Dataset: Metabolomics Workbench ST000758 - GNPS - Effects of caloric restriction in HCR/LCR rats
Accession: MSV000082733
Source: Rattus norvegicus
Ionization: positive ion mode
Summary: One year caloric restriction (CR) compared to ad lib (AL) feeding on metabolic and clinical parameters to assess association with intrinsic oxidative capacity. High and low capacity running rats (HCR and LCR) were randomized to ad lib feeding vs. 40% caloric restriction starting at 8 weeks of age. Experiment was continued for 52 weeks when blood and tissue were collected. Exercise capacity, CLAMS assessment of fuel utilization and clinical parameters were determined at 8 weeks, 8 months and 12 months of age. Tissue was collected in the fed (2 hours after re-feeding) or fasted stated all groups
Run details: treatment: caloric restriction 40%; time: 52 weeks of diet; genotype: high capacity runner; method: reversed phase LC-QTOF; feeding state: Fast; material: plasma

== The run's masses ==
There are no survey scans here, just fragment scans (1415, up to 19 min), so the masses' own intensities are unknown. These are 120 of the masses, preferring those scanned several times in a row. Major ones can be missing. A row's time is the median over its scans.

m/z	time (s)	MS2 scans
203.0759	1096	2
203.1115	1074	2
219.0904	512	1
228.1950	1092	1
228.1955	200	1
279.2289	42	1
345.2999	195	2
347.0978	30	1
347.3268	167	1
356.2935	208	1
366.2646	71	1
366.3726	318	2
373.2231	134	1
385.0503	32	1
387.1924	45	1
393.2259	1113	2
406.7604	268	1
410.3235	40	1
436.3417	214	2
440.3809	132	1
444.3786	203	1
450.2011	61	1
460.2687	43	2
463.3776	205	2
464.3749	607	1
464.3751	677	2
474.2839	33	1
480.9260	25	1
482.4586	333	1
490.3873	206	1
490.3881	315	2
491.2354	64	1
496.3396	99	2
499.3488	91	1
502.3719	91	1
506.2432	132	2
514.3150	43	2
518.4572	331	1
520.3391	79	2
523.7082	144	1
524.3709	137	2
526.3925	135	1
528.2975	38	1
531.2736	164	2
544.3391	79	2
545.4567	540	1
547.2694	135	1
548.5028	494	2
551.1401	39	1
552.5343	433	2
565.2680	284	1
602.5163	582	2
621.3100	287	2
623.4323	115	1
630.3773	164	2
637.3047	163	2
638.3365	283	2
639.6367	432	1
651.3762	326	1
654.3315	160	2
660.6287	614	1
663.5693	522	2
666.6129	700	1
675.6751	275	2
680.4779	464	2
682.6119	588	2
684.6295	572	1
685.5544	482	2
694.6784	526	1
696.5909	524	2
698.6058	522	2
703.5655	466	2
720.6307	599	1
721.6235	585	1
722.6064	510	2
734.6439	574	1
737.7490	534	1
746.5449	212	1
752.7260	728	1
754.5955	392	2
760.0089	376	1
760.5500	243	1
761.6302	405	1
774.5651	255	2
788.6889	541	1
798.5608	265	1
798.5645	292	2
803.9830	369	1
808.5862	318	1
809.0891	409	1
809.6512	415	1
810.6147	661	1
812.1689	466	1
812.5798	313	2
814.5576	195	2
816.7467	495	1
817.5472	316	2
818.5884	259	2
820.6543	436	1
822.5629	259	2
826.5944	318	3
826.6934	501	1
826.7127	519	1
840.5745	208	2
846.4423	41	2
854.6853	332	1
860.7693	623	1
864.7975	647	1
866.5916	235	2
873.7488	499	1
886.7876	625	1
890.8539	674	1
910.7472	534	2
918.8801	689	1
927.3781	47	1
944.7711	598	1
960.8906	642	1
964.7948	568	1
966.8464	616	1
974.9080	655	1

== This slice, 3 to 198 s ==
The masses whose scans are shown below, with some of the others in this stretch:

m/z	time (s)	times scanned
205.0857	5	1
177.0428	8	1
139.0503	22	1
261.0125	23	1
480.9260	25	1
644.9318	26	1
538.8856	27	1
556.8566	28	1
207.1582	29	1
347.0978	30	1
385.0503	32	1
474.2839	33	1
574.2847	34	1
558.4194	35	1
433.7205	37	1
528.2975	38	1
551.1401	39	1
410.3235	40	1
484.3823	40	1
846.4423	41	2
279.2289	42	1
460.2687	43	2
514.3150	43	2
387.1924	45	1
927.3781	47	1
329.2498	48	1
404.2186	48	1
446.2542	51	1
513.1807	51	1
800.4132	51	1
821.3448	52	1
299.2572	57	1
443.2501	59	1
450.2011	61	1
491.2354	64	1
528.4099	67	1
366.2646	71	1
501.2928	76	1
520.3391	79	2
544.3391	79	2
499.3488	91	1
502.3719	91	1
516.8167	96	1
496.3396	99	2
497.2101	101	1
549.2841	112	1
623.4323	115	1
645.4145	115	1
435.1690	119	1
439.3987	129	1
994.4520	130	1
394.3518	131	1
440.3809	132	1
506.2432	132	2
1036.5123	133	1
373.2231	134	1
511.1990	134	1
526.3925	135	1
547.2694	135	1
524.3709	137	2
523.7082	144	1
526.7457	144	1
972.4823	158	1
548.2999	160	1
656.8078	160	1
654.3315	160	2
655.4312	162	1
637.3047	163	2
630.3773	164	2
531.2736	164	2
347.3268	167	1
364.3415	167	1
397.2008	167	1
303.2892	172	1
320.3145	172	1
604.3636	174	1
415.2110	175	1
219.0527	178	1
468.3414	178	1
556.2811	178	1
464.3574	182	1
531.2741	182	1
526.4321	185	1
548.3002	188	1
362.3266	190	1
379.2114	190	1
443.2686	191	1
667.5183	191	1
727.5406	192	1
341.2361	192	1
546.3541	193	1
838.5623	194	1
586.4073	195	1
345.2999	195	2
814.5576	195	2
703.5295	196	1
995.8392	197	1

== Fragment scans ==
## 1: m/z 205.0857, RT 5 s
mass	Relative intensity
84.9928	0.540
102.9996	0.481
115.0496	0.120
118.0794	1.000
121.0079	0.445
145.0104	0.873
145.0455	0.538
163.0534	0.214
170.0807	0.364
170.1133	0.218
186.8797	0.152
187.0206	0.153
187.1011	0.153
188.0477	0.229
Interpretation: Tentative composition C12H13O3+. Some main peaks are unassigned, so the spectrum may be mixed.

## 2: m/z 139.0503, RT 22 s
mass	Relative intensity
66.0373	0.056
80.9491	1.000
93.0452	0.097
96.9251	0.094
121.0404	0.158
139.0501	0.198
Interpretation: Ion C6H7N2O2+, likely [M+H]+ of C6H6N2O2; structure open. Some main peaks are unassigned, so the spectrum may be mixed.

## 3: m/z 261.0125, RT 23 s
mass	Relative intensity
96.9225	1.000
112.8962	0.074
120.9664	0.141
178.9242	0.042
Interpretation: Likely inorganic or metal-containing ion. (p = 0.80)

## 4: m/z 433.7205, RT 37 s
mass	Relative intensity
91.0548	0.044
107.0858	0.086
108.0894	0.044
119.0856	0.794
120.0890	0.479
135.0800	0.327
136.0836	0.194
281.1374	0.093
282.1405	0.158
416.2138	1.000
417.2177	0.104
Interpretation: Small ions: 119.0856 C9H11+, 107.0858 C8H11+. No confident formula. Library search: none.

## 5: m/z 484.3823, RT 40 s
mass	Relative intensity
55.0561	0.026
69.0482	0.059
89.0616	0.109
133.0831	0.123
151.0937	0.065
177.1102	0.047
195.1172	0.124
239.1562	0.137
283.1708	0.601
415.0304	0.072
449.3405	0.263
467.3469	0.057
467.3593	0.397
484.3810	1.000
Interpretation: Tentative composition C24H54NO8+. This spectrum alone may not be enough to confirm it.

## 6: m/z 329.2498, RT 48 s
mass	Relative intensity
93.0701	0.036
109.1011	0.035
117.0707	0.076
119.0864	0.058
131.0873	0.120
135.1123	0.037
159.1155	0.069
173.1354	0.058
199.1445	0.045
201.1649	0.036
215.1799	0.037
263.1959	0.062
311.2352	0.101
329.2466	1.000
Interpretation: Small ions: 135.1123 C5H15N2O2+, 119.0864 C9H11+, 117.0707 C9H9+, 109.1011 C8H13+, 93.0701 C7H9+. No confident formula. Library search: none.

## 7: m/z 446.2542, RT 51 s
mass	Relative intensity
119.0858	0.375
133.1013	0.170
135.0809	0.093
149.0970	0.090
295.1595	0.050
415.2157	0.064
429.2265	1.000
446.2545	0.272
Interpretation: Precursor loses NH3 to 429.2265. Small ions: 149.0970 C10H13O+, 133.1013 C10H13+, 119.0858 C9H11+. No confident formula. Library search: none.

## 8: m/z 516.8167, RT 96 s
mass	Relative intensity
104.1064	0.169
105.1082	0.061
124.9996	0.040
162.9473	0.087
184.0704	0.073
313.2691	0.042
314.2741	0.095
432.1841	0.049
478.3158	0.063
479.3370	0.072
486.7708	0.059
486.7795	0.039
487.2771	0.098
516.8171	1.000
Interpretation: Small ions: 104.1064 C5H14NO+. Commonly read as 104.1064 (choline), though other structures fit. No confident formula. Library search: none.

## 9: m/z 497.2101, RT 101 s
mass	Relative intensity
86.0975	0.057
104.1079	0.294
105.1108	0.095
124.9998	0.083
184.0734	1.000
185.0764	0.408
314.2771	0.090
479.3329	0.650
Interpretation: Small ions: 104.1079 C5H14NO+, 86.0975 C5H12N+. Commonly read as 104.1079 (choline), though other structures fit. No confident formula. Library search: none.

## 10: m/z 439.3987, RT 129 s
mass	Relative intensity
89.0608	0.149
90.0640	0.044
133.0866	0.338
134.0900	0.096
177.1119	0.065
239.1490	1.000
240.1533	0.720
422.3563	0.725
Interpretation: Small ions: 133.0866 C6H13O3+, 89.0608 C4H9O2+. Commonly read as 133.0866 (polyethylene glycol unit), though other structures fit. No confident formula. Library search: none.

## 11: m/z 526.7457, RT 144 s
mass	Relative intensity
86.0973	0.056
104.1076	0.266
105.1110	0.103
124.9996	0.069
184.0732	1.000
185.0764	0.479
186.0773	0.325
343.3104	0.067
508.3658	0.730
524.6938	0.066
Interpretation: Small ions: 104.1076 C5H14NO+, 86.0973 C5H12N+. Commonly read as 104.1076 (choline), though other structures fit. No confident formula. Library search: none.

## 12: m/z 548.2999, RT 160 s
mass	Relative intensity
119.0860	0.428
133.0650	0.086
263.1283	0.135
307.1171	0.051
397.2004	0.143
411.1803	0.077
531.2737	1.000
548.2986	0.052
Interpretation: Ion C33H42NO6+, likely [M+NH4]+ of C33H38O6; structure open. (p = 0.90).
Peak assignments:
m/z 119.0860 C9H11+
m/z 133.0650 C9H9O+
m/z 263.1283 C15H19O4+
m/z 307.1171 C16H19O6+
m/z 397.2004 C24H29O5+
m/z 411.1803 C24H27O6+
m/z 531.2737 C33H39O6+ (NH3 lost)
m/z 548.2986 C33H42NO6+ precursor

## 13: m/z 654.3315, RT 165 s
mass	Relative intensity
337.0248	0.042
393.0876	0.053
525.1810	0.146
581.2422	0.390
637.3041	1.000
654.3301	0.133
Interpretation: Tentatively CC(C)(C)c1ccc(OP2(=O)OCC3(CO2)COP(=O)(Oc2ccc(C(C)(C)C)cc2C(C)(C)C)OC3)c(C(C)(C)C)c1 (C33H50O8P2, [M+NH4]+). (p = 0.63).
Peak assignments:
m/z 393.0876 C15H23O8P2+
m/z 525.1810 C25H35O8P2+
m/z 581.2422 C29H43O8P2+ (C4H11N lost)
m/z 637.3041 C33H51O8P2+ (NH3 lost)
m/z 654.3301 C33H54NO8P2+ precursor
Candidates for C33H50O8P2 [M+NH4]+, with the chance of each:
CC(C)(C)c1ccc(OP2(=O)OCC3(CO2)COP(=O)(Oc2ccc(C(C)(C)C)cc2C(C)(C)C)OC3)c(C(C)(C)C)c1: 0.63
something else: 0.37

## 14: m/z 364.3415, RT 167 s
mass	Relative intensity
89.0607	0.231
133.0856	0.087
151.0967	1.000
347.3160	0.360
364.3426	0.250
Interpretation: Likely 2-[2-(2-tetradecoxyethoxy)ethoxy]ethanol, CCCCCCCCCCCCCCOCCOCCOCCO or a close isomer (C20H42O4, [M+NH4]+). (p = 0.72).
Peak assignments:
m/z 151.0967 C6H15O4+
m/z 347.3160 C20H43O4+ (NH3 lost)
m/z 364.3426 C20H46NO4+ precursor

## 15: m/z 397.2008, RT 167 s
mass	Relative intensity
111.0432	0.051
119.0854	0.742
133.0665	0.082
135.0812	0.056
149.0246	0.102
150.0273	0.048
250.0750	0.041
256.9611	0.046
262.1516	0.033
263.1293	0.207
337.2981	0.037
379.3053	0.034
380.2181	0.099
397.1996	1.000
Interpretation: Tentative composition C24H29O5+. (p = 0.58).
Peak assignments:
m/z 111.0432 C6H7O2+
m/z 119.0854 C9H11+
m/z 135.0812 C9H11O+
m/z 149.0246 C8H5O3+
m/z 263.1293 C15H19O4+
m/z 397.1996 C24H29O5+ precursor
Candidates for C24H30O6 [M+H-H2O]+, with the chance of each:
Dimethyldibenzylidene sorbitol, Cc1ccc(C2OC3COC(c4ccc(C)c(C)c4)OC3C(C(O)CO)O2)cc1C: 0.18
Cc1cc(C)cc(C2OC3COC(c4cc(C)cc(C)c4)OC3C(C(O)CO)O2)c1: 0.03
something else: 0.79

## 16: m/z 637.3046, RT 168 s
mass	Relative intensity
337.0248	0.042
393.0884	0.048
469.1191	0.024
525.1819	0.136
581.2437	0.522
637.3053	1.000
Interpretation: Comes out with scan 13, and together they fit one molecule, C33H50O8P2, as [M+NH4]+ there and [M+H]+ here. So this ion is probably C33H51O8P2+.
Peak assignments:
m/z 393.0884 C15H23O8P2+
m/z 469.1191 C21H27O8P2+
m/z 525.1819 C25H35O8P2+
m/z 581.2437 C29H43O8P2+ (C4H8 lost)
m/z 637.3053 C33H51O8P2+ precursor

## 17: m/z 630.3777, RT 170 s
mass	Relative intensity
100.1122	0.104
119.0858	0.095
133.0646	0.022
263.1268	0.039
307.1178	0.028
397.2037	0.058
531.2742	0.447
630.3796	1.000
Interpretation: Small ions: 119.0858 C9H11+, 100.1122 C6H14N+. Tentative formulas, best first: C39H52NO6+ 0.23; C32H57NO9P+ 0.19. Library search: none.

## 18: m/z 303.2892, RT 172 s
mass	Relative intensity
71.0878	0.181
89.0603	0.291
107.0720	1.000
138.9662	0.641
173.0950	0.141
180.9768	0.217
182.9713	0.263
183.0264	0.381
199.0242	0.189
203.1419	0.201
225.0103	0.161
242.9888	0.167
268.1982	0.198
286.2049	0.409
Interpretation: Tentative composition C18H39O3+. Some main peaks are unassigned, so the spectrum may be mixed.

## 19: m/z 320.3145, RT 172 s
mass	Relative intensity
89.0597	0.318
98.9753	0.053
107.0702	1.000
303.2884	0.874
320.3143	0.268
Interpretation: [M+NH4]+ of C18H38O3; a weak lead is 2-(2-tetradecoxyethoxy)ethanol, CCCCCCCCCCCCCCOCCOCCO or something close to it. (p = 0.61).
Peak assignments:
m/z 107.0702 C4H11O3+
m/z 303.2884 C18H39O3+ (NH3 lost)
m/z 320.3143 C18H42NO3+ precursor

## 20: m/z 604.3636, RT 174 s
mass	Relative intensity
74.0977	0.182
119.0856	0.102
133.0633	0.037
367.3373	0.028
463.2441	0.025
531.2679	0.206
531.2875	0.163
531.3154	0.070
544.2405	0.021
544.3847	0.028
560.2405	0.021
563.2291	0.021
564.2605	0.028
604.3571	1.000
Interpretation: Small ions: 119.0856 C9H11+, 74.0977 C4H12N+. No confident formula. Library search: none.

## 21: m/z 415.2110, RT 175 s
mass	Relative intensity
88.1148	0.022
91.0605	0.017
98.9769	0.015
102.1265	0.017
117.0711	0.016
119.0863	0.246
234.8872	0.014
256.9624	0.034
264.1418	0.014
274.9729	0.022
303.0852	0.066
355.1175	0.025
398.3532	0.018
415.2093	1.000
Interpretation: Tentative composition C22H32NaO6+. A better scan would help confirm this. (p = 0.67).
Peak assignments:
m/z 117.0711 C9H9+
m/z 119.0863 C9H11+
m/z 303.0852 C14H16NaO6+
m/z 415.2093 C22H32NaO6+ precursor

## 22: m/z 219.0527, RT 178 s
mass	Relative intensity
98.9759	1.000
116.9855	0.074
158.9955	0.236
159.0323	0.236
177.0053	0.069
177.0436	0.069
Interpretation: Likely metal adduct ion. (p = 0.60)

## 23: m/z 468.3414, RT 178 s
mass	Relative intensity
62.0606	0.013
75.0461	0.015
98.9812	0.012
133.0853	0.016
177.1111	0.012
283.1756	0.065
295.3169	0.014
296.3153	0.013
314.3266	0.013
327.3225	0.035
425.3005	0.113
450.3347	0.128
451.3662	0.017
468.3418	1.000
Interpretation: Precursor loses C2H8NO4P to 327.3225. Small ions: 62.0606 C2H8NO+. No confident formula. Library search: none.

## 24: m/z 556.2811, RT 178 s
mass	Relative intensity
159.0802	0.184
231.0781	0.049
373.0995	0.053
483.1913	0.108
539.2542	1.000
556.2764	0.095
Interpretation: Precursor loses NH3 to 539.2542. No confident formula. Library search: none.

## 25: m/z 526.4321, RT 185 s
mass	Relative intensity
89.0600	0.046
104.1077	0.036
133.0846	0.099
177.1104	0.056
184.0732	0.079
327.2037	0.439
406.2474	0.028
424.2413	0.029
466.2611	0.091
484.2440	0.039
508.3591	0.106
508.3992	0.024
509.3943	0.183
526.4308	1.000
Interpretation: Ion C27H60NO8+, likely [M+NH4]+ of C27H56O8; structure open. A better scan would help confirm this. (p = 0.72).
Peak assignments:
m/z 327.2037 C14H31O8+
m/z 526.4308 C27H60NO8+ precursor

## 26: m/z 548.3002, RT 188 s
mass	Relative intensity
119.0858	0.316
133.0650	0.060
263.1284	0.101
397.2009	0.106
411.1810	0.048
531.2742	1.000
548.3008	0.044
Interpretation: Ion C33H42NO6+, likely [M+NH4]+ of C33H38O6; structure open. (p = 0.90).
Peak assignments:
m/z 119.0858 C9H11+
m/z 133.0650 C9H9O+
m/z 263.1284 C15H19O4+
m/z 397.2009 C24H29O5+
m/z 411.1810 C24H27O6+
m/z 531.2742 C33H39O6+ (NH3 lost)
m/z 548.3008 C33H42NO6+ precursor

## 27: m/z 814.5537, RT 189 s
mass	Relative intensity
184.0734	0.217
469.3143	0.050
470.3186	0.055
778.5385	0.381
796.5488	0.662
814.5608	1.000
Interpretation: Tentative composition C44H81NO10P+. (p = 0.83). Class: Glycerophospholipids.
Peak assignments:
m/z 184.0734 C5H15NO4P+
m/z 469.3143 C26H45O7+
m/z 778.5385 C44H77NO8P+ (2 H2O lost)
m/z 796.5488 C44H79NO9P+ (H2O lost)
m/z 814.5608 C44H81NO10P+ precursor

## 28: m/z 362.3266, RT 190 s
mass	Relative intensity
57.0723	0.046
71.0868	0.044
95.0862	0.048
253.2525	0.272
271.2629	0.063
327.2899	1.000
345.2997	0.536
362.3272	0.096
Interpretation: Probably MG 17:0, C20H40O4, as [M+NH4]+. (p = 0.83).
Peak assignments:
m/z 95.0862 C7H11+
m/z 253.2525 C17H33O+
m/z 271.2629 C17H35O2+ (C3H9NO2 lost)
m/z 327.2899 C20H39O3+ (H2O + NH3 lost)
m/z 345.2997 C20H41O4+ (NH3 lost)
m/z 362.3272 C20H44NO4+ precursor

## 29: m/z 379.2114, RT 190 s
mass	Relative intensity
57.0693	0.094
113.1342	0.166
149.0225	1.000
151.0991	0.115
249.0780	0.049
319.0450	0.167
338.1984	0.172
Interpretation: Tentative composition C21H31O6+. This ion alone may not settle the call. (p = 0.61).
Peak assignments:
m/z 57.0693 C4H9+
m/z 149.0225 C8H5O3+

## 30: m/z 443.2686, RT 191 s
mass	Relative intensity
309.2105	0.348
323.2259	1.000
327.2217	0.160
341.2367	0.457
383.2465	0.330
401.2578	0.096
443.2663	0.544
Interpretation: Precursor loses C2H4O2 to 383.2465. Tentative formulas, best first: C29H35N2O2+ 0.42; C20H45O6P2+ 0.16. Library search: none.

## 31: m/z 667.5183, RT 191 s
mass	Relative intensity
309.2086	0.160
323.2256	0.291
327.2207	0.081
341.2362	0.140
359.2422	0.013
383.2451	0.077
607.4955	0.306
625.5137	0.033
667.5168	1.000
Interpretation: Precursor loses C2H4O2 to 607.4955. Tentative formulas, best first: C36H77O6P2+ 0.27. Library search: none.

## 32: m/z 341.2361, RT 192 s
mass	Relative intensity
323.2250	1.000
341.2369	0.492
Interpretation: Reads as calcium adduct ion (CaC18H37O3+). (p = 0.53)

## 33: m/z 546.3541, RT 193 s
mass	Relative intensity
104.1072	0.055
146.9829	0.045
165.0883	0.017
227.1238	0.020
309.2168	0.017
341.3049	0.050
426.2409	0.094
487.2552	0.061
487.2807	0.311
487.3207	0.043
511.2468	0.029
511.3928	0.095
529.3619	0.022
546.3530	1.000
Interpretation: A weak lead: LPC 20:3, C28H52NO7P, [M+H]+. (p = 0.58).
Peak assignments:
m/z 104.1072 C5H14NO+
m/z 341.3049 C21H41O3+
m/z 487.2807 C25H44O7P+ (C3H9N lost)
m/z 487.3207 C26H48O6P+ (C2H5NO lost)
m/z 546.3530 C28H53NO7P+ precursor

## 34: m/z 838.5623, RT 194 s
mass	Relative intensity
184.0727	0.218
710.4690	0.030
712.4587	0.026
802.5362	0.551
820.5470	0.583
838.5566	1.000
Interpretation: A weak lead: PC 38:6;O2, C46H80NO10P, [M+H]+. (p = 0.51).
Peak assignments:
m/z 184.0727 C5H15NO4P+
m/z 712.4587 C38H67NO9P+
m/z 802.5362 C46H77NO8P+ (2 H2O lost)
m/z 820.5470 C46H79NO9P+ (H2O lost)
m/z 838.5566 C46H81NO10P+ precursor

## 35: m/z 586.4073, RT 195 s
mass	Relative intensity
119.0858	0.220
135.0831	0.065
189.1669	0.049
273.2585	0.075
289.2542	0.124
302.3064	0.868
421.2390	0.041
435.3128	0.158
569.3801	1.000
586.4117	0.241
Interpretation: Precursor loses NH3 to 569.3801. Tentative formulas, best first: C35H56NO6+ 0.67. The first would be C35H52O6 as [M+NH4]+. Assuming C35H56NO6+: fragments: 569.3801 C35H53O6+, 435.3128 C26H43O5+, 302.3064 C18H40NO2+, 289.2542 C20H33O+, 273.2585 C20H33+, 119.0858 C9H11+. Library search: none.

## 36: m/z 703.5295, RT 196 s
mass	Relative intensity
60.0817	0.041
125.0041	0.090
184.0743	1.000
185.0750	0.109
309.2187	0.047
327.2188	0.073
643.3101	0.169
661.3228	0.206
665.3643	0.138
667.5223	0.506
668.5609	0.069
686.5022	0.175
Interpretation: Precursor loses NH3 to 686.5022. Tentative formulas, best first: C38H75N2O7S+ 0.35. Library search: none.

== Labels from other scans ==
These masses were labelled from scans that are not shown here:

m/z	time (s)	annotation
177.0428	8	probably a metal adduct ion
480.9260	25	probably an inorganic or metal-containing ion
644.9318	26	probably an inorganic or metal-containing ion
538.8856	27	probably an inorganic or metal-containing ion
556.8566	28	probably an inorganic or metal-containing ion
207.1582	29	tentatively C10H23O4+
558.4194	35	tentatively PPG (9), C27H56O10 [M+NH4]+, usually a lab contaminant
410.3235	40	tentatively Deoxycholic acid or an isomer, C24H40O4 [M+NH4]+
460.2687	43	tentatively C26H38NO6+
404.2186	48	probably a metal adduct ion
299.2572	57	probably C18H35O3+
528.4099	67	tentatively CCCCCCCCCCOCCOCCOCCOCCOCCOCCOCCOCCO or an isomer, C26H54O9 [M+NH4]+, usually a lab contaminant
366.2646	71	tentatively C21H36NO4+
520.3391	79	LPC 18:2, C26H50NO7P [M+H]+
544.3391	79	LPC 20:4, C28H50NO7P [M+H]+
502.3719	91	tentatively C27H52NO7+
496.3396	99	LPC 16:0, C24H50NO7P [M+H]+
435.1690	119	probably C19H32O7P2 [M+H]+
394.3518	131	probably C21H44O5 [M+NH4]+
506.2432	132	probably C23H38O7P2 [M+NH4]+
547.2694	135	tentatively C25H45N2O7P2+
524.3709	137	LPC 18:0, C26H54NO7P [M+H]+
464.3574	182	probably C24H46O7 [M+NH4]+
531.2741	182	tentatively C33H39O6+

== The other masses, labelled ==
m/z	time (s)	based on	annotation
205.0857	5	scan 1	tentatively C12H13O3+ (the spectrum may be mixed)
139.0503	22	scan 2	probably C6H6N2O2 [M+H]+ (the spectrum may be mixed)
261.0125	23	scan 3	probably an inorganic or metal-containing ion
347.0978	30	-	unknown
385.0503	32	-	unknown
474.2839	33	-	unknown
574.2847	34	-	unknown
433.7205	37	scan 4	unknown
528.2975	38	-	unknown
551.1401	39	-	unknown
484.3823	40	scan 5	tentatively C24H54NO8+
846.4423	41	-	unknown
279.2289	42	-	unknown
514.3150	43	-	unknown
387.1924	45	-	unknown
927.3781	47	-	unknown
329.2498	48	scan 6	unknown
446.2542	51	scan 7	unknown
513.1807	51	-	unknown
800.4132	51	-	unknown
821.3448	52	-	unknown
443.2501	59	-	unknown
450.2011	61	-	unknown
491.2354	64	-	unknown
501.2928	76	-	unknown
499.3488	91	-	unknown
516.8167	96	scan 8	unknown
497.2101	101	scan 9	unknown
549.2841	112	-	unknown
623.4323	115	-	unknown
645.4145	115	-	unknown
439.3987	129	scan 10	unknown
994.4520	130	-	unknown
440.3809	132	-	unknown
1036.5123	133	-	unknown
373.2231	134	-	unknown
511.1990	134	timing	probably [M+Na]+ of the molecule that gives 506.2432 (C23H38O7P2)
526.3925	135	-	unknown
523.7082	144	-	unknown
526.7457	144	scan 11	unknown
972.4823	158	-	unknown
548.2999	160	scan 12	probably C33H38O6 [M+NH4]+
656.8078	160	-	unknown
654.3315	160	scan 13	tentatively CC(C)(C)c1ccc(OP2(=O)OCC3(CO2)COP(=O)(Oc2ccc(C(C)(C)C)cc2C(C)(C)C)OC3)c(C(C)(C)C)c1, C33H50O8P2 [M+NH4]+, usually a lab contaminant
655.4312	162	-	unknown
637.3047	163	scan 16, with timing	probably [M+H]+ of the molecule that gives 654.3315 (C33H50O8P2), usually a lab contaminant
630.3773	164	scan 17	unknown
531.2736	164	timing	probably [M+H]+ of the molecule that gives 548.2999 (C33H38O6)
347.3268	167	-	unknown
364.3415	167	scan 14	likely 2-[2-(2-tetradecoxyethoxy)ethoxy]ethanol or an isomer, C20H42O4 [M+NH4]+, usually a lab contaminant
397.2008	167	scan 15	tentatively C24H29O5+
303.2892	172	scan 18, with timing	probably [M+H]+ of the molecule that gives 320.3145 (tentatively 2-(2-tetradecoxyethoxy)ethanol or an isomer), usually a lab contaminant
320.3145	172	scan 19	tentatively 2-(2-tetradecoxyethoxy)ethanol or an isomer, C18H38O3 [M+NH4]+, usually a lab contaminant
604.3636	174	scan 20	unknown
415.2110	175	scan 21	tentatively C22H32NaO6+
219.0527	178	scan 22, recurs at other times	probably a metal adduct ion (perhaps background, or a peak's tail)
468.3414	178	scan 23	unknown
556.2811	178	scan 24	unknown
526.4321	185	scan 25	probably C27H56O8 [M+NH4]+
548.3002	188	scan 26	probably C33H38O6 [M+NH4]+
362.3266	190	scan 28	likely MG 17:0, C20H40O4 [M+NH4]+
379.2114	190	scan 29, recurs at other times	tentatively C21H31O6+ (perhaps background, or a peak's tail)
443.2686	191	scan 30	unknown
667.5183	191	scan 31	unknown
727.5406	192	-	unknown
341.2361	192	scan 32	probably a calcium adduct ion
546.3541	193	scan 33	tentatively LPC 20:3, C28H52NO7P [M+H]+
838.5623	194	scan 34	tentatively PC 38:6;O2, C46H80NO10P [M+H]+
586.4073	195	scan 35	unknown
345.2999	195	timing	probably [M+H]+ of the molecule that gives 362.3266 (likely MG 17:0)
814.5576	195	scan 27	tentatively C44H81NO10P+
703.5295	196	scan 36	unknown
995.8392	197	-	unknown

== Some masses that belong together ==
- At 132 s, 2 masses probably come from one molecule, C23H38O7P2: 506.2432 [M+NH4]+ and 511.1990 [M+Na]+.
- At 160 s, 2 masses probably come from one molecule, C33H38O6: 548.2999 [M+NH4]+ and 531.2736 [M+H]+.
- At 160 s, 2 masses probably come from one molecule, tentatively CC(C)(C)c1ccc(OP2(=O)OCC3(CO2)COP(=O)(Oc2ccc(C(C)(C)C)cc2C(C)(C)C)OC3)c(C(C)(C)C)c1 (C33H50O8P2), usually a lab contaminant: 654.3315 [M+NH4]+ and 637.3047 [M+H]+.
- At 172 s, 2 masses probably come from one molecule, tentatively 2-(2-tetradecoxyethoxy)ethanol or an isomer (C18H38O3), usually a lab contaminant: 320.3145 [M+NH4]+ and 303.2892 [M+H]+.
- At 190 s, 2 masses probably come from one molecule, likely MG 17:0 (C20H40O4): 362.3266 [M+NH4]+ and 345.2999 [M+H]+.